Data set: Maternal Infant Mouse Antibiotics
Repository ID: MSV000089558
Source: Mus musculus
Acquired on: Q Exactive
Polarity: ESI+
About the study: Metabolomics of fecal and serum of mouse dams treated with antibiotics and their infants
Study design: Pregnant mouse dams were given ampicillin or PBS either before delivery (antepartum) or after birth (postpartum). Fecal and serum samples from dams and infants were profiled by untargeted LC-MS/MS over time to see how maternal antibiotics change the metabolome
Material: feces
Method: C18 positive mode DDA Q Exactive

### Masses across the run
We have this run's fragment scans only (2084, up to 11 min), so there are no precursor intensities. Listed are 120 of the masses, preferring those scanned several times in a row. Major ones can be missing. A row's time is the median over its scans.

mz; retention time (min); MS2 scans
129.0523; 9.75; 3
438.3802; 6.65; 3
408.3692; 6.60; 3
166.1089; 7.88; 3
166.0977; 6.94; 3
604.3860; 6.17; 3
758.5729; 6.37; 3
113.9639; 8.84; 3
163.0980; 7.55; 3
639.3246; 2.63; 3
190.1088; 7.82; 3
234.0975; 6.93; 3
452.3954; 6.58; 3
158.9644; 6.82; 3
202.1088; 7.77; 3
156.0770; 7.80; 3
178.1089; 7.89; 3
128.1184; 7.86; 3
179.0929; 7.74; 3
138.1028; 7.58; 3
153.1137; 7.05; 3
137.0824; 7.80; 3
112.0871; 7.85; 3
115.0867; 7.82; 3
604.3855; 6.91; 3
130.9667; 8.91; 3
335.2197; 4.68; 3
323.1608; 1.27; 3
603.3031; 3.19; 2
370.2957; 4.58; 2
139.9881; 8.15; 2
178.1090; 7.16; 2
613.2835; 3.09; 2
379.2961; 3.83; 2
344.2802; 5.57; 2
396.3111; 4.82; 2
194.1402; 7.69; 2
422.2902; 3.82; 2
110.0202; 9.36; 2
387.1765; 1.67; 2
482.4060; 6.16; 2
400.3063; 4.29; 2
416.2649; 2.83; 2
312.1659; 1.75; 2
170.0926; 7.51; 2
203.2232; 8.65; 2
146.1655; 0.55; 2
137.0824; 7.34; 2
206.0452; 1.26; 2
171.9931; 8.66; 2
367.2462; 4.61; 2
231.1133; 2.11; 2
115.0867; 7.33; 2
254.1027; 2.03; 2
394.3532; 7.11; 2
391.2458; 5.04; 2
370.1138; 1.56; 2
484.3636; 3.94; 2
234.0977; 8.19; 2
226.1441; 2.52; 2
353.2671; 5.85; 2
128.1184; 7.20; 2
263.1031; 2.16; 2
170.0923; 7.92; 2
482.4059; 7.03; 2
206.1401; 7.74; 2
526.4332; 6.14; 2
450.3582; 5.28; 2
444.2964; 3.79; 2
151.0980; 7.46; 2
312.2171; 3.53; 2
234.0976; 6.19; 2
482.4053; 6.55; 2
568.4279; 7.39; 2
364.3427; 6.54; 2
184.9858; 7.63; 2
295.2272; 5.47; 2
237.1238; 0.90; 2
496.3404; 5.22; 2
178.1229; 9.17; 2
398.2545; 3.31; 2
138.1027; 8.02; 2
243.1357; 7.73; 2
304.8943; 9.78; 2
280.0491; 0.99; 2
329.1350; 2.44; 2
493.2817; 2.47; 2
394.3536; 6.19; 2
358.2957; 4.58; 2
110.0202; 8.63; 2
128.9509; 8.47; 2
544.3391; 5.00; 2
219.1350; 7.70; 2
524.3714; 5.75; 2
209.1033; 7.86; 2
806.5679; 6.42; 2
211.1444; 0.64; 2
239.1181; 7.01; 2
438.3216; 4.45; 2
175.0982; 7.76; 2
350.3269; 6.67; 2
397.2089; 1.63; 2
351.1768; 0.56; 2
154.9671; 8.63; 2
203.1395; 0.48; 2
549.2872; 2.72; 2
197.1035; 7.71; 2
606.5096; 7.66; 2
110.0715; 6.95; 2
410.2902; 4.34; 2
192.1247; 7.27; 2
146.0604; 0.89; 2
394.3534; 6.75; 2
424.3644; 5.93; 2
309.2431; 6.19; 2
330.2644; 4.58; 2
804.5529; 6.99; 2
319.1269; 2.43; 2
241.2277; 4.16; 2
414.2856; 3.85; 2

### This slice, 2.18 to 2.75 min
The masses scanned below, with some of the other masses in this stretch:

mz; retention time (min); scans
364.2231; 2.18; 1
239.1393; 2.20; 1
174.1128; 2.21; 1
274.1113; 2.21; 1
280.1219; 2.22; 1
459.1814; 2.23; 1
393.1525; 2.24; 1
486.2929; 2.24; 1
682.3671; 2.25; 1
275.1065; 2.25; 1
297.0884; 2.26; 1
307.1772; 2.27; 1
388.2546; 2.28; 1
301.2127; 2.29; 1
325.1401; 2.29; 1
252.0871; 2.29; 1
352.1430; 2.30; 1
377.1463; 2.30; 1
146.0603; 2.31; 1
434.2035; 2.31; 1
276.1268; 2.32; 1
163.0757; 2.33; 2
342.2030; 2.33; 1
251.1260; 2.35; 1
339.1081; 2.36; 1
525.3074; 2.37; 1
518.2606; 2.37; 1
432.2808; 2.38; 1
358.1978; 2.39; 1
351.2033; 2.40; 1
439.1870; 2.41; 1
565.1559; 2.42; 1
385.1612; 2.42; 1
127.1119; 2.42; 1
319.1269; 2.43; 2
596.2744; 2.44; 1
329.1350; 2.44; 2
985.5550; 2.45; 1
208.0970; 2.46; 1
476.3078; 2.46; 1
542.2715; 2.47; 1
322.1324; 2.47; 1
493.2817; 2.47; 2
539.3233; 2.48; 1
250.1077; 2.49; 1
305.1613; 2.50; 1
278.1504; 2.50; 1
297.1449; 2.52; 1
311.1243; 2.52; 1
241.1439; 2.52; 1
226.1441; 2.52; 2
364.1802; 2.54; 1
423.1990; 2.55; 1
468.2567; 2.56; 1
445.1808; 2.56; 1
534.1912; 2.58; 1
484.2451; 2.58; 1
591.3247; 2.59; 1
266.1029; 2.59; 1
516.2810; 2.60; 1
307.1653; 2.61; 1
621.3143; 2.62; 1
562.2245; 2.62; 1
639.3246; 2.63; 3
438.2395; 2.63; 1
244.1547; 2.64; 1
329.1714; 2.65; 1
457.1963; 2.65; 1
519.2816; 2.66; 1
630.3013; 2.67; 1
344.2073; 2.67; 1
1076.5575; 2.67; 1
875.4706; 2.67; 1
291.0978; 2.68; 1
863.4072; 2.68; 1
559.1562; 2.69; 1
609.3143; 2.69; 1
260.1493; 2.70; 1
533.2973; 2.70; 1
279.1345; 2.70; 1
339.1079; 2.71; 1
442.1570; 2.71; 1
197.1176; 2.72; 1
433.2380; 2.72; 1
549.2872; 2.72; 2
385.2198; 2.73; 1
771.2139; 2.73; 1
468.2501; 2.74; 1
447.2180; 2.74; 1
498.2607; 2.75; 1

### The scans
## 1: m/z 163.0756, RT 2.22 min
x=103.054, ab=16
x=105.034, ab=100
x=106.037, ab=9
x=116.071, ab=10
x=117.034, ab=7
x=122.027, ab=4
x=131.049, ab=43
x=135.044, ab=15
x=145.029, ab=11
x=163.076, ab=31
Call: Ion formula C10H11O2+; adduct and structure open. May be an in-source fragment.
Fragment ions: 103.054: C8H7+ loss of C2H4O2 | 105.034: C7H5O+ loss of C3H6O | 117.034: C8H5O+ loss of C2H6O | 131.049: C9H7O+ loss of CH4O | 135.044: C8H7O2+ loss of C2H4 | 163.076: precursor

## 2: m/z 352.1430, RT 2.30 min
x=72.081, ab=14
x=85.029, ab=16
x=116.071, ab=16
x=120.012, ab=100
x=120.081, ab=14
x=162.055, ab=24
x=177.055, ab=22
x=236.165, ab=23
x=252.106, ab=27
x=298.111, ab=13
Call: C14H26NO7S+; most likely C14H25NO7S as [M+H]+. No structure assigned. A better scan would help confirm this.
Fragment ions: 72.081: C4H10N+ | 85.029: C4H5O2+ | 116.071: C5H10NO2+ | 120.012: C3H6NO2S+ | 120.081: C8H10N+ | 162.055: C9H8NO2+ | 177.055: C10H9O3+ | 252.106: C13H18NO2S+ | 298.111: C14H20NO4S+ loss of 3 H2O

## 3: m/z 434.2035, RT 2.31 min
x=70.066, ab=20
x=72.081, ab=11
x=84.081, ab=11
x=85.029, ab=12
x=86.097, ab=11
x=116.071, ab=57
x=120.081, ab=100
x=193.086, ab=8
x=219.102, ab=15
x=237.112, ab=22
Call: Ion formula C19H32NO10+; adduct and structure open. A better scan would help confirm this.
Fragment ions: 85.029: C4H5O2+ | 193.086: C11H13O3+ | 219.102: C13H15O3+ | 237.112: C13H17O4+

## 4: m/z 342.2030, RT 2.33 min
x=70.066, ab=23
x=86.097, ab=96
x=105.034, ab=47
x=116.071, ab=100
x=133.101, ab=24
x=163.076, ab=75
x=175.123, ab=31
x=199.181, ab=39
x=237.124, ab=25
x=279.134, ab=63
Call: Ion formula probably C16H28N3O5+. This ion alone may not settle the call.
Fragment ions: 70.066: C4H8N+ | 86.097: C5H12N+ | 105.034: C7H5O+ | 116.071: C5H10NO2+ | 133.101: C10H13+ | 163.076: C10H11O2+ | 175.123: C11H15N2+ | 199.181: C11H23N2O+ | 237.124: C12H17N2O3+ | 279.134: C14H19N2O4+

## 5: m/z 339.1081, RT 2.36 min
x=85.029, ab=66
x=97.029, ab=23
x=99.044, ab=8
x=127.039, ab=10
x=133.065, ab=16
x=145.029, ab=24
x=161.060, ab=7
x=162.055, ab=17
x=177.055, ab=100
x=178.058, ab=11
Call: Tentatively Feruloyl Hexoside, COc1cc(C=CC(=O)OC2OC(CO)C(O)C(O)C2O)ccc1O or a related isomer (C16H20O9, [M+H-H2O]+).
Fragment ions: 85.029: C4H5O2+ | 97.029: C5H5O2+ | 99.044: C5H7O2+ | 127.039: C6H7O3+ | 133.065: C9H9O+ | 145.029: C9H5O2+ | 161.060: C10H9O2+ | 177.055: C10H9O3+

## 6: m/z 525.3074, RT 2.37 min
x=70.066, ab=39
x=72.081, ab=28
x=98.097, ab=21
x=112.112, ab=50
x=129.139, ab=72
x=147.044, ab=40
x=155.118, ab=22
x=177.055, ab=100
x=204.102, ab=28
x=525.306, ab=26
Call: Tentatively COc1cc(C=CC(=O)N(CCCNCCCCNCCCN)C(=O)C=Cc2ccc(O)cc2)ccc1O or a related isomer (C29H40N4O5, [M+H]+).
Ranked candidates for C29H40N4O5 [M+H]+: COc1cc(C=CC(=O)N(CCCNCCCCNCCCN)C(=O)C=Cc2ccc(O)cc2)ccc1O: 0.24 | COc1cc(C=CC(=O)N2CCCCNCCCNC(c3ccc(O)cc3)CC(=O)NCCC2)ccc1O (in silico): 0.03 | not listed: 0.73
Fragment ions: 70.066: C4H8N+ | 72.081: C4H10N+ | 98.097: C6H12N+ | 112.112: C7H14N+ | 129.139: C7H17N2+ | 147.044: C9H7O2+ | 155.118: C8H15N2O+ | 177.055: C10H9O3+ | 204.102: C12H14NO2+ | 525.306: precursor

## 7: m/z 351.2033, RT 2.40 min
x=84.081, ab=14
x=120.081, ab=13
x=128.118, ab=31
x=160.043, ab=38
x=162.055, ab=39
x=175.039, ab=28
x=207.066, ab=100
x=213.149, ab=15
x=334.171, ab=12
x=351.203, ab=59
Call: Ion formula probably C17H27N4O4+. A better scan would help confirm this.
Fragment ions: 84.081: C5H10N+ | 120.081: C8H10N+ | 128.118: C6H14N3+ | 162.055: C9H8NO2+ | 175.039: C10H7O3+ | 207.066: C11H11O4+ | 213.149: C12H21O3+ | 351.203: precursor

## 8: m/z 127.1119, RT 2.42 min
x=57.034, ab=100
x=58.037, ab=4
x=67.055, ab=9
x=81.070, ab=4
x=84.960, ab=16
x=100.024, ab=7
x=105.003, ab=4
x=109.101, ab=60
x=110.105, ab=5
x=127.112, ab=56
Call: Ion formula C8H15O+; adduct and structure open. A better scan would help confirm this.
Ranked candidates for C8H14O [M+H]+: octenal, CCCCCC=CC=O: 0.08 | Oct-1-en-3-one, C=CC(=O)CCCCC: 0.04 | 2-ethyl-2-hexenal, CCCC=C(C=O)CC: 0.04 | not listed: 0.84
Fragment ions: 57.034: C3H5O+ loss of C5H10 | 67.055: C5H7+ loss of C3H8O | 81.070: C6H9+ loss of C2H6O | 109.101: C8H13+ loss of H2O | 127.112: precursor

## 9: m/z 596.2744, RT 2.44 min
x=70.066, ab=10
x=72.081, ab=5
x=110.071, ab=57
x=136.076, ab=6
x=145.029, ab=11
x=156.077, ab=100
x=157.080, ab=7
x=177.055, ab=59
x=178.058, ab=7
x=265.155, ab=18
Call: Low-mass fragments fit 156.077 C6H10N3O2+, 136.076 C8H10NO+, 110.071 C5H8N3+, 70.066 C4H8N+. Often a marker: 110.071 (histidine immonium); isomers are possible.

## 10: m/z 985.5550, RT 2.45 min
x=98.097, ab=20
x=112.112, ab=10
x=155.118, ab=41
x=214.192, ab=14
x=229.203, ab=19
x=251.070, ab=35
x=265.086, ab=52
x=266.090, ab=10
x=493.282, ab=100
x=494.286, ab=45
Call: Ion formula probably C56H73N8O8+.
Fragment ions: 98.097: C6H12N+ | 112.112: C7H14N+ | 155.118: C8H15N2O+ | 214.192: C11H24N3O+ | 229.203: C11H25N4O+ | 251.070: C16H11O3+

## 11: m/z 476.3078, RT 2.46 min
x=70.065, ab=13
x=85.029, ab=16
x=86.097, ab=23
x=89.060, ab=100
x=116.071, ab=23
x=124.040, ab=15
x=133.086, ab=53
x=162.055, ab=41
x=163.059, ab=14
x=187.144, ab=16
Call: Ion formula probably C20H46NO11+.
Fragment ions: 85.029: C4H5O2+ | 89.060: C4H9O2+ | 133.086: C6H13O3+ | 162.055: C9H8NO2+

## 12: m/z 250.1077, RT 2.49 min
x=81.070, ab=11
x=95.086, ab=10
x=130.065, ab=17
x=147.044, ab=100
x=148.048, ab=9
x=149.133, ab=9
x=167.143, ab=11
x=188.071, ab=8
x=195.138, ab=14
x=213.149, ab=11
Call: Ion formula probably C13H16NO4+.
Fragment ions: 81.070: C6H9+ | 95.086: C7H11+ | 130.065: C9H8N+ | 147.044: C9H7O2+ | 188.071: C11H10NO2+ loss of C2H6O2

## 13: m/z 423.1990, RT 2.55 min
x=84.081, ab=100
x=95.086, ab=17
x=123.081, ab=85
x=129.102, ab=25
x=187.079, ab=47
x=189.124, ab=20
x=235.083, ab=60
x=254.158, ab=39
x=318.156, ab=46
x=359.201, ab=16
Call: C18H35N2O5S2+; most likely C18H34N2O5S2 as [M+H]+. No structure assigned. Likely class: Carboxylic acids and derivatives.
Fragment ions: 84.081: C5H10N+ | 95.086: C7H11+ | 123.081: C8H11O+ | 129.102: C6H13N2O+ | 187.079: C9H15O2S+ | 189.124: C8H17N2O3+ | 235.083: C10H19O2S2+ | 254.158: C14H24NOS+ | 318.156: C15H28NO2S2+ | 359.201: C17H31N2O4S+ loss of CH4OS

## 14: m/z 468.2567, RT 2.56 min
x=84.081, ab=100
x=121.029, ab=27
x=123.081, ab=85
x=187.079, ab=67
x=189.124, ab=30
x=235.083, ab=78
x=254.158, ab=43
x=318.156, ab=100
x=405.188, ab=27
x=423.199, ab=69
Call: Ranked ion formulas (unconfirmed): C20H42N3O5S2+ 0.10. Mass differences fit C2H7N to 423.199. Low-mass fragments fit 123.081 C8H11O+, 84.081 C5H10N+. Often a marker: 84.081 (lysine or pipecolate immonium); isomers are possible.

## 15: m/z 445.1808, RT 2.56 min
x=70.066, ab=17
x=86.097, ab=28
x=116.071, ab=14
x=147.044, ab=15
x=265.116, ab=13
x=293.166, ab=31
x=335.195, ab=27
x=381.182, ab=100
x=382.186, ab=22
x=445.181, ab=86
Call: Appears at about the same time as scan 13, and together they fit one molecule, C18H34N2O5S2, as [M+H]+ there and [M+Na]+ here. So this ion is probably C18H34N2NaO5S2+.
Fragment ions: 70.066: C4H8N+ | 86.097: C5H12N+ | 116.071: C5H10NO2+ | 147.044: C9H7O2+ | 265.116: C11H18N2NaO4+ | 293.166: C14H26N2NaOS+ | 335.195: C16H28N2NaO4+ | 381.182: C17H30N2NaO4S+ loss of CH4OS | 445.181: precursor

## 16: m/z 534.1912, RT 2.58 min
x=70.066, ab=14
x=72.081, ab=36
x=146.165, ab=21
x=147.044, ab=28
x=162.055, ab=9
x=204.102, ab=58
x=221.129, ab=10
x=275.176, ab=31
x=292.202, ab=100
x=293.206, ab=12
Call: C25H32N3O8S+; most likely C25H31N3O8S as [M+H]+. No structure assigned.
Fragment ions: 70.066: C4H8N+ | 72.081: C4H10N+ | 146.165: C7H20N3+ | 147.044: C9H7O2+ | 162.055: C9H8NO2+ | 204.102: C12H14NO2+ | 221.129: C12H17N2O2+ | 275.176: C16H23N2O2+ | 292.202: C16H26N3O2+

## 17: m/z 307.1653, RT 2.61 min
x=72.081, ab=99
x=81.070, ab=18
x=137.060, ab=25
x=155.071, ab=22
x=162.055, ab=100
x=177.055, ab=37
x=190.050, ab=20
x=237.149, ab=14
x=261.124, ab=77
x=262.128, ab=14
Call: Ion formula probably C16H23N2O4+. A better scan would help confirm this.
Fragment ions: 72.081: C4H10N+ | 81.070: C6H9+ | 137.060: C8H9O2+ | 155.071: C8H11O3+ | 162.055: C9H8NO2+ | 177.055: C10H9O3+ | 190.050: C10H8NO3+ | 237.149: C14H21O3+ loss of C2H2N2O | 261.124: C14H17N2O3+ loss of C2H6O

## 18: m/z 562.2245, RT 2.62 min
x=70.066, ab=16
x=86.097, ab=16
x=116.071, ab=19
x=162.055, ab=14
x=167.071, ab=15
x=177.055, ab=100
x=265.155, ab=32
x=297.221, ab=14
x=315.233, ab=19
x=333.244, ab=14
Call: Ranked ion formulas (unconfirmed): C23H36N3O13+ 0.19. Low-mass fragments fit 167.071 C9H11O3+, 116.071 C5H10NO2+, 86.097 C5H12N+, 70.066 C4H8N+. Often a marker: 86.097 (leucine or isoleucine immonium), 70.066 (proline immonium); isomers are possible.

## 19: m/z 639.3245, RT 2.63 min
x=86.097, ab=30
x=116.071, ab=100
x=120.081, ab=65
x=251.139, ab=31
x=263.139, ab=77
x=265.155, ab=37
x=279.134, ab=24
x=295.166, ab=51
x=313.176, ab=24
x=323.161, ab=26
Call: C30H47N4O11+; most likely C30H46N4O11 as [M+H]+. No structure assigned. Likely class: Carboxylic acids and derivatives.
Ranked candidates for C30H46N4O11 [M+H]+: CC(C)CC(NC(=O)C(NCC(=O)C(O)C(O)C(O)CO)C(C)O)C(=O)NC(Cc1ccccc1)C(=O)N1CCCC1C(=O)O (in silico): 0.18 | not listed: 0.82
Fragment ions: 86.097: C5H12N+ | 116.071: C5H10NO2+ | 120.081: C8H10N+ | 251.139: C13H19N2O3+ | 263.139: C14H19N2O3+ | 265.155: C14H21N2O3+ | 279.134: C14H19N2O4+ | 295.166: C15H23N2O4+ | 313.176: C15H25N2O5+ | 323.161: C16H23N2O5+

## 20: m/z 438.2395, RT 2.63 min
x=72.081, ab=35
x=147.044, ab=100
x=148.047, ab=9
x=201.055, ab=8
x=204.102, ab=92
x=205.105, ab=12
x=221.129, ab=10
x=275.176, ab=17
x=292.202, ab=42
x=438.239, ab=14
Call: Level 3: C25H31N3O4 | [M+H]+ | Dicoumaroyl Spermidine or isomer | O=C(C=Cc1ccc(O)cc1)NCCCCNCCCNC(=O)C=Cc1ccc(O)cc1. Class: Benzene and substituted derivatives.
Fragment ions: 72.081: C4H10N+ | 147.044: C9H7O2+ | 204.102: C12H14NO2+ | 221.129: C12H17N2O2+ | 275.176: C16H23N2O2+ | 292.202: C16H26N3O2+ | 438.239: precursor

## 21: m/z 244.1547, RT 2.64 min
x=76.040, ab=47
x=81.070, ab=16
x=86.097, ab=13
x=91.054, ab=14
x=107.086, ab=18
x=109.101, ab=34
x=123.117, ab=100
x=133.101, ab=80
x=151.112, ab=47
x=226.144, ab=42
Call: Ion formula C12H22NO4+; adduct and structure open.
Fragment ions: 76.040: C2H6NO2+ | 81.070: C6H9+ | 86.097: C5H12N+ | 91.054: C7H7+ | 107.086: C8H11+ | 109.101: C8H13+ | 123.117: C9H15+ | 133.101: C10H13+ | 151.112: C10H15O+ loss of C2H7NO3 | 226.144: C12H20NO3+ loss of H2O

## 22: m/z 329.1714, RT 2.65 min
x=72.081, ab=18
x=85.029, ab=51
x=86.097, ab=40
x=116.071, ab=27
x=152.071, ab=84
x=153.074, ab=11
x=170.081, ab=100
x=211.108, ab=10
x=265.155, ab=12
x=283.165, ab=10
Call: C15H25N2O6+; most likely C15H24N2O6 as [M+H]+. No structure assigned.
Fragment ions: 72.081: C4H10N+ | 85.029: C4H5O2+ | 86.097: C5H12N+ | 116.071: C5H10NO2+ | 152.071: C8H10NO2+ | 170.081: C8H12NO3+ | 211.108: C10H15N2O3+ | 265.155: C14H21N2O3+ loss of CH2O2 + H2O | 283.165: C14H23N2O4+ loss of CH2O2

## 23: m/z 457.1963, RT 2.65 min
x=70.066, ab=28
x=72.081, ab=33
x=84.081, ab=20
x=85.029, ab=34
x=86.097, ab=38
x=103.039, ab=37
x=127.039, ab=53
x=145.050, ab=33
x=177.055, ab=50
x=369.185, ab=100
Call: Ion formula probably C24H29N2O7+. A better scan would help confirm this.
Ranked candidates for C24H28N2O7 [M+H]+: COc1cc(C2c3cc(O)c(OC)cc3C=C(C(=O)O)C2C(=O)NCCCCN)ccc1O (in silico): 0.10 | not listed: 0.90
Fragment ions: 70.066: C4H8N+ | 72.081: C4H10N+ | 84.081: C5H10N+ | 85.029: C4H5O2+ | 86.097: C5H12N+ | 103.039: C4H7O3+ | 127.039: C6H7O3+ | 145.050: C6H9O4+ | 177.055: C10H9O3+

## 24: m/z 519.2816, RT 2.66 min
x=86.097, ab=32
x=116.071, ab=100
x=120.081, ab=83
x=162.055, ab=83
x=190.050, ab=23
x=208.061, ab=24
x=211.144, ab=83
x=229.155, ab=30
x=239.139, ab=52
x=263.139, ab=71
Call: C26H39N4O7+; most likely C26H38N4O7 as [M+H]+. No structure assigned. Likely class: Carboxylic acids and derivatives. A better scan would help confirm this.
Fragment ions: 86.097: C5H12N+ | 116.071: C5H10NO2+ | 120.081: C8H10N+ | 162.055: C9H8NO2+ | 190.050: C10H8NO3+ | 208.061: C10H10NO4+ | 211.144: C11H19N2O2+ | 229.155: C11H21N2O3+ | 239.139: C12H19N2O3+ | 263.139: C14H19N2O3+

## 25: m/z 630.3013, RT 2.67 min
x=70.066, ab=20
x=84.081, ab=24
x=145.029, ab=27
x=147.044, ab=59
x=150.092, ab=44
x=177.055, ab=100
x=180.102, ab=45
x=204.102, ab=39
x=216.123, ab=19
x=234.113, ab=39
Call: C32H44N3O10+; most likely C32H43N3O10 as [M+H]+. No structure assigned.
Fragment ions: 70.066: C4H8N+ | 84.081: C5H10N+ | 145.029: C9H5O2+ | 147.044: C9H7O2+ | 150.092: C9H12NO+ | 177.055: C10H9O3+ | 180.102: C10H14NO2+ | 204.102: C12H14NO2+ | 216.123: C10H18NO4+ | 234.113: C13H16NO3+

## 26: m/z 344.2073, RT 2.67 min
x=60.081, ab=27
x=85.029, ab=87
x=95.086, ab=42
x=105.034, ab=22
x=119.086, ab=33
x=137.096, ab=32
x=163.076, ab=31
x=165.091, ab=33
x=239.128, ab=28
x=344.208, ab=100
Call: Fragments are those of a acylcarnitine. Mass fits CAR 10:2;O2, C17H29NO6, as [M+H]+. Only the carbons, unsaturation and extra oxygens of the chain are known.
Fragment ions: 60.081: C3H10N+ | 85.029: C4H5O2+ | 95.086: C7H11+ | 105.034: C7H5O+ | 119.086: C9H11+ | 137.096: C9H13O+ | 163.076: C10H11O2+ | 165.091: C10H13O2+ | 239.128: C13H19O4+ | 344.208: precursor

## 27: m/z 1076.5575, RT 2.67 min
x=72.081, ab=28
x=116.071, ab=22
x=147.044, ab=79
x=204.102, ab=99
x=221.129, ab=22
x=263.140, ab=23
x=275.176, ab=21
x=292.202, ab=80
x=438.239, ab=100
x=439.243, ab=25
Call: Low-mass fragments fit 116.071 C5H10NO2+, 72.081 C4H10N+.

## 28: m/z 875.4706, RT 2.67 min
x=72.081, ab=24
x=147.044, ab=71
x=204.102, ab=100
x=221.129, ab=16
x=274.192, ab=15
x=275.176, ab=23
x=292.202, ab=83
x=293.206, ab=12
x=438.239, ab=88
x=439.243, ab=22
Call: Comes out with scan 20, and together they fit one molecule, C25H31N3O4, as [M+H]+ there and [2M+H]+ here. So this ion is probably C50H63N6O8+.
Fragment ions: 72.081: C4H10N+ | 147.044: C9H7O2+ | 204.102: C12H14NO2+ | 221.129: C12H17N2O2+ | 274.192: C16H24N3O+ | 275.176: C16H23N2O2+ | 292.202: C16H26N3O2+ | 438.239: C25H32N3O4+

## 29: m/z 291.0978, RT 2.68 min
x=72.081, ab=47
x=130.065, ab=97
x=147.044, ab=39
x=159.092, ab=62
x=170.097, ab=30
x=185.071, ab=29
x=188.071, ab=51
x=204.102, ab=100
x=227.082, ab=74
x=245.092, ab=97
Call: [M+H]+ of C14H14N2O5; best candidate, uncertain: Malonyltryptophan, O=C(O)CC(=O)NC(Cc1c[nH]c2ccccc12)C(=O)O. Likely class: Carboxylic acids and derivatives.
Ranked candidates for C14H14N2O5 [M+H]+: Malonyltryptophan, O=C(O)CC(=O)NC(Cc1c[nH]c2ccccc12)C(=O)O: 0.66 | not listed: 0.34
Fragment ions: 72.081: C4H10N+ | 130.065: C9H8N+ | 147.044: C9H7O2+ | 159.092: C10H11N2+ | 170.097: C12H12N+ | 185.071: C11H9N2O+ | 188.071: C11H10NO2+ | 204.102: C12H14NO2+ loss of C2HNO3 | 227.082: C13H11N2O2+ loss of CH2O2 + H2O | 245.092: C13H13N2O3+ loss of CH2O2

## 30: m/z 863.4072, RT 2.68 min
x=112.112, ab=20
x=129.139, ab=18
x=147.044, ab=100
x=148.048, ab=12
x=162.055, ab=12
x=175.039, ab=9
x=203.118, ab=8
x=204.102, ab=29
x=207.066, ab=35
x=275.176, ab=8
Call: Low-mass fragments fit 129.139 C7H17N2+, 112.112 C7H14N+.

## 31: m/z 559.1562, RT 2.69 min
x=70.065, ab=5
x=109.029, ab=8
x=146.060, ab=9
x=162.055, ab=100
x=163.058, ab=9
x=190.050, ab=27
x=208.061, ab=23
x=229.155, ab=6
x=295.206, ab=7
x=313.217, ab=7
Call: Low-mass fragments fit 109.029 C6H5O2+, 70.065 C4H8N+.

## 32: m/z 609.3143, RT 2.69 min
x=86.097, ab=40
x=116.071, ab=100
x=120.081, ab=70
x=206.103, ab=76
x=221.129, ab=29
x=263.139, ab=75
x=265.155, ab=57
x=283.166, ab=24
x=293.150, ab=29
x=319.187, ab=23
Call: C29H45N4O10+; most likely C29H44N4O10 as [M+H]+. No structure assigned. Likely class: Carboxylic acids and derivatives.
Fragment ions: 86.097: C5H12N+ | 116.071: C5H10NO2+ | 120.081: C8H10N+ | 206.103: C8H16NO5+ | 221.129: C12H17N2O2+ | 263.139: C14H19N2O3+ | 265.155: C14H21N2O3+ | 283.166: C14H23N2O4+ | 293.150: C15H21N2O4+ | 319.187: C14H27N2O6+

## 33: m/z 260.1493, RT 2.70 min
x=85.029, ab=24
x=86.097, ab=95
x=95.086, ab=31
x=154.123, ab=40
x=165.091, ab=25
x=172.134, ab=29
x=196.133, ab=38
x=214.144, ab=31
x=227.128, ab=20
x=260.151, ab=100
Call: C12H22NO5+; most likely C12H21NO5 as [M+H]+. No structure assigned.
Fragment ions: 85.029: C4H5O2+ | 86.097: C5H12N+ | 95.086: C7H11+ | 154.123: C9H16NO+ | 165.091: C10H13O2+ | 172.134: C9H18NO2+ loss of C3H4O3 | 196.133: C11H18NO2+ loss of CH2O2 + H2O | 214.144: C11H20NO3+ loss of CH2O2 | 260.151: precursor

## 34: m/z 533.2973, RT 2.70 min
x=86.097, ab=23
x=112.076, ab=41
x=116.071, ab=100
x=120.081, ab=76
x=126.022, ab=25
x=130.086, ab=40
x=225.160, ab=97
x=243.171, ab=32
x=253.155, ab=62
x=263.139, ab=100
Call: C27H41N4O7+; most likely C27H40N4O7 as [M+H]+. No structure assigned.
Fragment ions: 86.097: C5H12N+ | 112.076: C6H10NO+ | 116.071: C5H10NO2+ | 120.081: C8H10N+ | 130.086: C6H12NO2+ | 225.160: C12H21N2O2+ | 243.171: C12H23N2O3+ | 253.155: C13H21N2O3+ | 263.139: C14H19N2O3+

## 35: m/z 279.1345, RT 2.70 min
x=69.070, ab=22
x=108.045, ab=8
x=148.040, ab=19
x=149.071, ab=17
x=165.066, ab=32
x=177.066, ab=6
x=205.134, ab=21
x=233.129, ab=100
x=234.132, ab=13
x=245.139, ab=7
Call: Ion formula C14H19N2O4+; adduct and structure open. Likely class: Carboxylic acids and derivatives.
Fragment ions: 69.070: C5H9+ | 108.045: C6H6NO+ | 148.040: C8H6NO2+ | 149.071: C8H9N2O+ | 165.066: C8H9N2O2+ | 177.066: C9H9N2O2+ | 205.134: C12H17N2O+ loss of C2H2O3 | 233.129: C13H17N2O2+ loss of CH2O2

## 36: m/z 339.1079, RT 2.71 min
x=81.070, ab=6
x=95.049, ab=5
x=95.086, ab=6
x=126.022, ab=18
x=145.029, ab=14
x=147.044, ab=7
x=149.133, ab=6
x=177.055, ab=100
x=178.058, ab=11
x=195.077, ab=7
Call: Ion formula C16H19O8+; adduct and structure open.
Fragment ions: 81.070: C6H9+ | 95.049: C6H7O+ | 95.086: C7H11+ | 145.029: C9H5O2+ | 147.044: C9H7O2+ | 177.055: C10H9O3+

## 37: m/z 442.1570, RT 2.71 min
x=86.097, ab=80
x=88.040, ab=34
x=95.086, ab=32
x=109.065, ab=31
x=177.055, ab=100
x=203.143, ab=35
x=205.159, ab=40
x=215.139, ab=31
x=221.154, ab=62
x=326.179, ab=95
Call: Low-mass fragments fit 109.065 C7H9O+, 95.086 C7H11+, 88.040 C3H6NO2+, 86.097 C5H12N+. Often a marker: 86.097 (leucine or isoleucine immonium); isomers are possible.

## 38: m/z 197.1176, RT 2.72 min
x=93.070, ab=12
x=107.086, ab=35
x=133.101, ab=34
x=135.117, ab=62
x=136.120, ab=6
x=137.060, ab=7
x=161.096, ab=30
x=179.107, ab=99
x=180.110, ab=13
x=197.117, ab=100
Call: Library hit: Loliolide; C11H16O3; [M+H]+; C12(C)CC(O)CC(C)(C)C1=CC(=O)O2. Compound class: Organoheterocyclic compounds > Benzofurans.
Fragment ions: 93.070: C7H9+ | 107.086: C8H11+ loss of C3H6O3 | 133.101: C10H13+ loss of CH2O2 + H2O | 135.117: C10H15+ loss of CH2O3 | 137.060: C8H9O2+ loss of C3H8O | 161.096: C11H13O+ loss of 2 H2O | 179.107: C11H15O2+ loss of H2O | 197.117: precursor

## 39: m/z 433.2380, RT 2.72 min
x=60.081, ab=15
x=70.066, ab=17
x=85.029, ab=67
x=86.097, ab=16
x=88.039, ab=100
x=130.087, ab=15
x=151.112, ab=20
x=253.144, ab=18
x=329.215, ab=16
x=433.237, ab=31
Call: Ranked ion formulas (unconfirmed): C20H37N2O6S+ 0.13. Low-mass fragments fit 151.112 C10H15O+, 130.087 C6H12NO2+, 88.039 C3H6NO2+, 86.097 C5H12N+, 85.029 C4H5O2+, 70.066 C4H8N+, 60.081 C3H10N+. Often a marker: 86.097 (leucine or isoleucine immonium), 85.029 (the acylcarnitine marker), 70.066 (proline immonium); isomers are possible.

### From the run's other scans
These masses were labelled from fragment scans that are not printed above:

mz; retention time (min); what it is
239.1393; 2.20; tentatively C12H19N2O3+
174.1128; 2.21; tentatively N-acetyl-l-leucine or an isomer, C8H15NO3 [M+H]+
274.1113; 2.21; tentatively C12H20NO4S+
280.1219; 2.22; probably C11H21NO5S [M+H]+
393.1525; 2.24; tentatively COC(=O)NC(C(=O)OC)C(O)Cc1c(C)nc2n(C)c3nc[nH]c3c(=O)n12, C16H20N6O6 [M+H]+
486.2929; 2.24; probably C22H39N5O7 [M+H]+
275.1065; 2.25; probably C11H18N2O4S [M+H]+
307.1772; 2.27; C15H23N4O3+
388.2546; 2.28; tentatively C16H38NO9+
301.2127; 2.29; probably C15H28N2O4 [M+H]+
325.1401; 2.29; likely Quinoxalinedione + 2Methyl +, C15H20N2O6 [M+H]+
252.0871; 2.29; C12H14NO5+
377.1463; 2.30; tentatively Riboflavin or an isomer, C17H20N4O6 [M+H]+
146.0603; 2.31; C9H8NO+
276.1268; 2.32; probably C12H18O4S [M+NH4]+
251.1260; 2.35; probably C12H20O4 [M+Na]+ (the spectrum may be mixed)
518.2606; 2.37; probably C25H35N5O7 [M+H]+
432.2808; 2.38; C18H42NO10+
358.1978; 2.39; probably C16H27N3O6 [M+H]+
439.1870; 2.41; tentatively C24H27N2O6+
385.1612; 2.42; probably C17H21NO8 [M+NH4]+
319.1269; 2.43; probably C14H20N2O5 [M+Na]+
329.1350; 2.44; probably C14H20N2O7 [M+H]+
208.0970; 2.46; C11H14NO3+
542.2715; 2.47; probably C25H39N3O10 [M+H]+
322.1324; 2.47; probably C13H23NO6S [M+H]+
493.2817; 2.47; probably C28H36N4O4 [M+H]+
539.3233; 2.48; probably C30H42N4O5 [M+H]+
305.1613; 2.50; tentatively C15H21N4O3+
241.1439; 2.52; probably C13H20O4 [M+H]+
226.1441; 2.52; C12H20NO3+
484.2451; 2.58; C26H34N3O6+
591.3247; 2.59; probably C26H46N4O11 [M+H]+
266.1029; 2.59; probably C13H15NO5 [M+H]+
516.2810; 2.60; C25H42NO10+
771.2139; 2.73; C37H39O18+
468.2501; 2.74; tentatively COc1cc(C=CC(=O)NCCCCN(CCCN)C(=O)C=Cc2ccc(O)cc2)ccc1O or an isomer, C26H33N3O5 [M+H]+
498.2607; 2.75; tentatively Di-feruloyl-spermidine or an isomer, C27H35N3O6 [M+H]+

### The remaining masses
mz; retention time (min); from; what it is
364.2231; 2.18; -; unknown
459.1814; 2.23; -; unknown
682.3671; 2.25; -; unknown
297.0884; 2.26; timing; probably [M+Na]+ of the molecule that gives 275.1065 (C11H18N2O4S)
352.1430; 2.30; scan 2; probably C14H25NO7S [M+H]+
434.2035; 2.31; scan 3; probably C19H32NO10+
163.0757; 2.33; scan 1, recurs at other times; C10H11O2+ (perhaps background, or a peak's tail)
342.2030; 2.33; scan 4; tentatively C16H28N3O5+
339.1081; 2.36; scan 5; tentatively Feruloyl Hexoside or an isomer, C16H20O9 [M+H-H2O]+
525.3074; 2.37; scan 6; tentatively COc1cc(C=CC(=O)N(CCCNCCCCNCCCN)C(=O)C=Cc2ccc(O)cc2)ccc1O or an isomer, C29H40N4O5 [M+H]+
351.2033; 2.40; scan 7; tentatively C17H27N4O4+
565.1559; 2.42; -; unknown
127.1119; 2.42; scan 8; probably C8H15O+
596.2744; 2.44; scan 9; unknown
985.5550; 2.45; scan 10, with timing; probably [2M+H]+ of the molecule that gives 493.2817 (C28H36N4O4)
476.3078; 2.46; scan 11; tentatively C20H46NO11+
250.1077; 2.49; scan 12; tentatively C13H16NO4+
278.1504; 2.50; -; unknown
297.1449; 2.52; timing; probably [M+H]+ of the molecule that gives 319.1269 (C14H20N2O5)
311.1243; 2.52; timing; probably [M+H-H2O]+ of the molecule that gives 329.1350 (C14H20N2O7)
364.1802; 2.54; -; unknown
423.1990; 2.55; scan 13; probably C18H34N2O5S2 [M+H]+
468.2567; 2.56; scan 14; unknown
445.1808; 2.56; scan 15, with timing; probably [M+Na]+ of the molecule that gives 423.1990 (C18H34N2O5S2)
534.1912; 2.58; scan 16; probably C25H31N3O8S [M+H]+
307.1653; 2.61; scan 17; tentatively C16H23N2O4+
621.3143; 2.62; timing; probably [M+H-H2O]+ of the molecule that gives 639.3246 (C30H46N4O11)
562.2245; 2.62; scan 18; unknown
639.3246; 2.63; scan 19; probably C30H46N4O11 [M+H]+
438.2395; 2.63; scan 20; tentatively Dicoumaroyl Spermidine or an isomer, C25H31N3O4 [M+H]+
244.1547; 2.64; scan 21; C12H22NO4+
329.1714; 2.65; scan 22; probably C15H24N2O6 [M+H]+
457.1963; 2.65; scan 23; tentatively C24H29N2O7+
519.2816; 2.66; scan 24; probably C26H38N4O7 [M+H]+
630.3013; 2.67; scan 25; probably C32H43N3O10 [M+H]+
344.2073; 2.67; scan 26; CAR 10:2;O2, C17H29NO6 [M+H]+
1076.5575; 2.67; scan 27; unknown
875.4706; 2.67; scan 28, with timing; probably [2M+H]+ of the molecule that gives 438.2395 (tentatively Dicoumaroyl Spermidine or an isomer)
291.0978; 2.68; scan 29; tentatively Malonyltryptophan, C14H14N2O5 [M+H]+
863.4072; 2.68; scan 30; unknown
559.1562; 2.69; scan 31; unknown
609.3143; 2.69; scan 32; probably C29H44N4O10 [M+H]+
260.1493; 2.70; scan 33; probably C12H21NO5 [M+H]+
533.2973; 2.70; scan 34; probably C27H40N4O7 [M+H]+
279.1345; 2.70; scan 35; C14H19N2O4+
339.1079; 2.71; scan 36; C16H19O8+
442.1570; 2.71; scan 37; unknown
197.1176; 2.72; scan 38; putatively Loliolide, C11H16O3 [M+H]+
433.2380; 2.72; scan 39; unknown
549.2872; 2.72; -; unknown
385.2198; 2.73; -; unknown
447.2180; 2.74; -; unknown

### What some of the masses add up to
- At 2.25 min, 2 masses probably come from one molecule, C11H18N2O4S: 275.1065 [M+H]+ and 297.0884 [M+Na]+.
- At 2.43 min, 2 masses probably come from one molecule, C14H20N2O5: 319.1269 [M+Na]+ and 297.1449 [M+H]+.
- At 2.44 min, 2 masses probably come from one molecule, C14H20N2O7: 329.1350 [M+H]+ and 311.1243 [M+H-H2O]+.
- At 2.47 min, 2 masses probably come from one molecule, C28H36N4O4: 493.2817 [M+H]+ and 985.5550 [2M+H]+.
- At 2.55 min, 2 masses probably come from one molecule, C18H34N2O5S2: 423.1990 [M+H]+ and 445.1808 [M+Na]+.
- At 2.63 min, 2 masses probably come from one molecule, C30H46N4O11: 639.3246 [M+H]+ and 621.3143 [M+H-H2O]+.
- At 2.63 min, 2 masses probably come from one molecule, tentatively Dicoumaroyl Spermidine or an isomer (C25H31N3O4): 438.2395 [M+H]+ and 875.4706 [2M+H]+.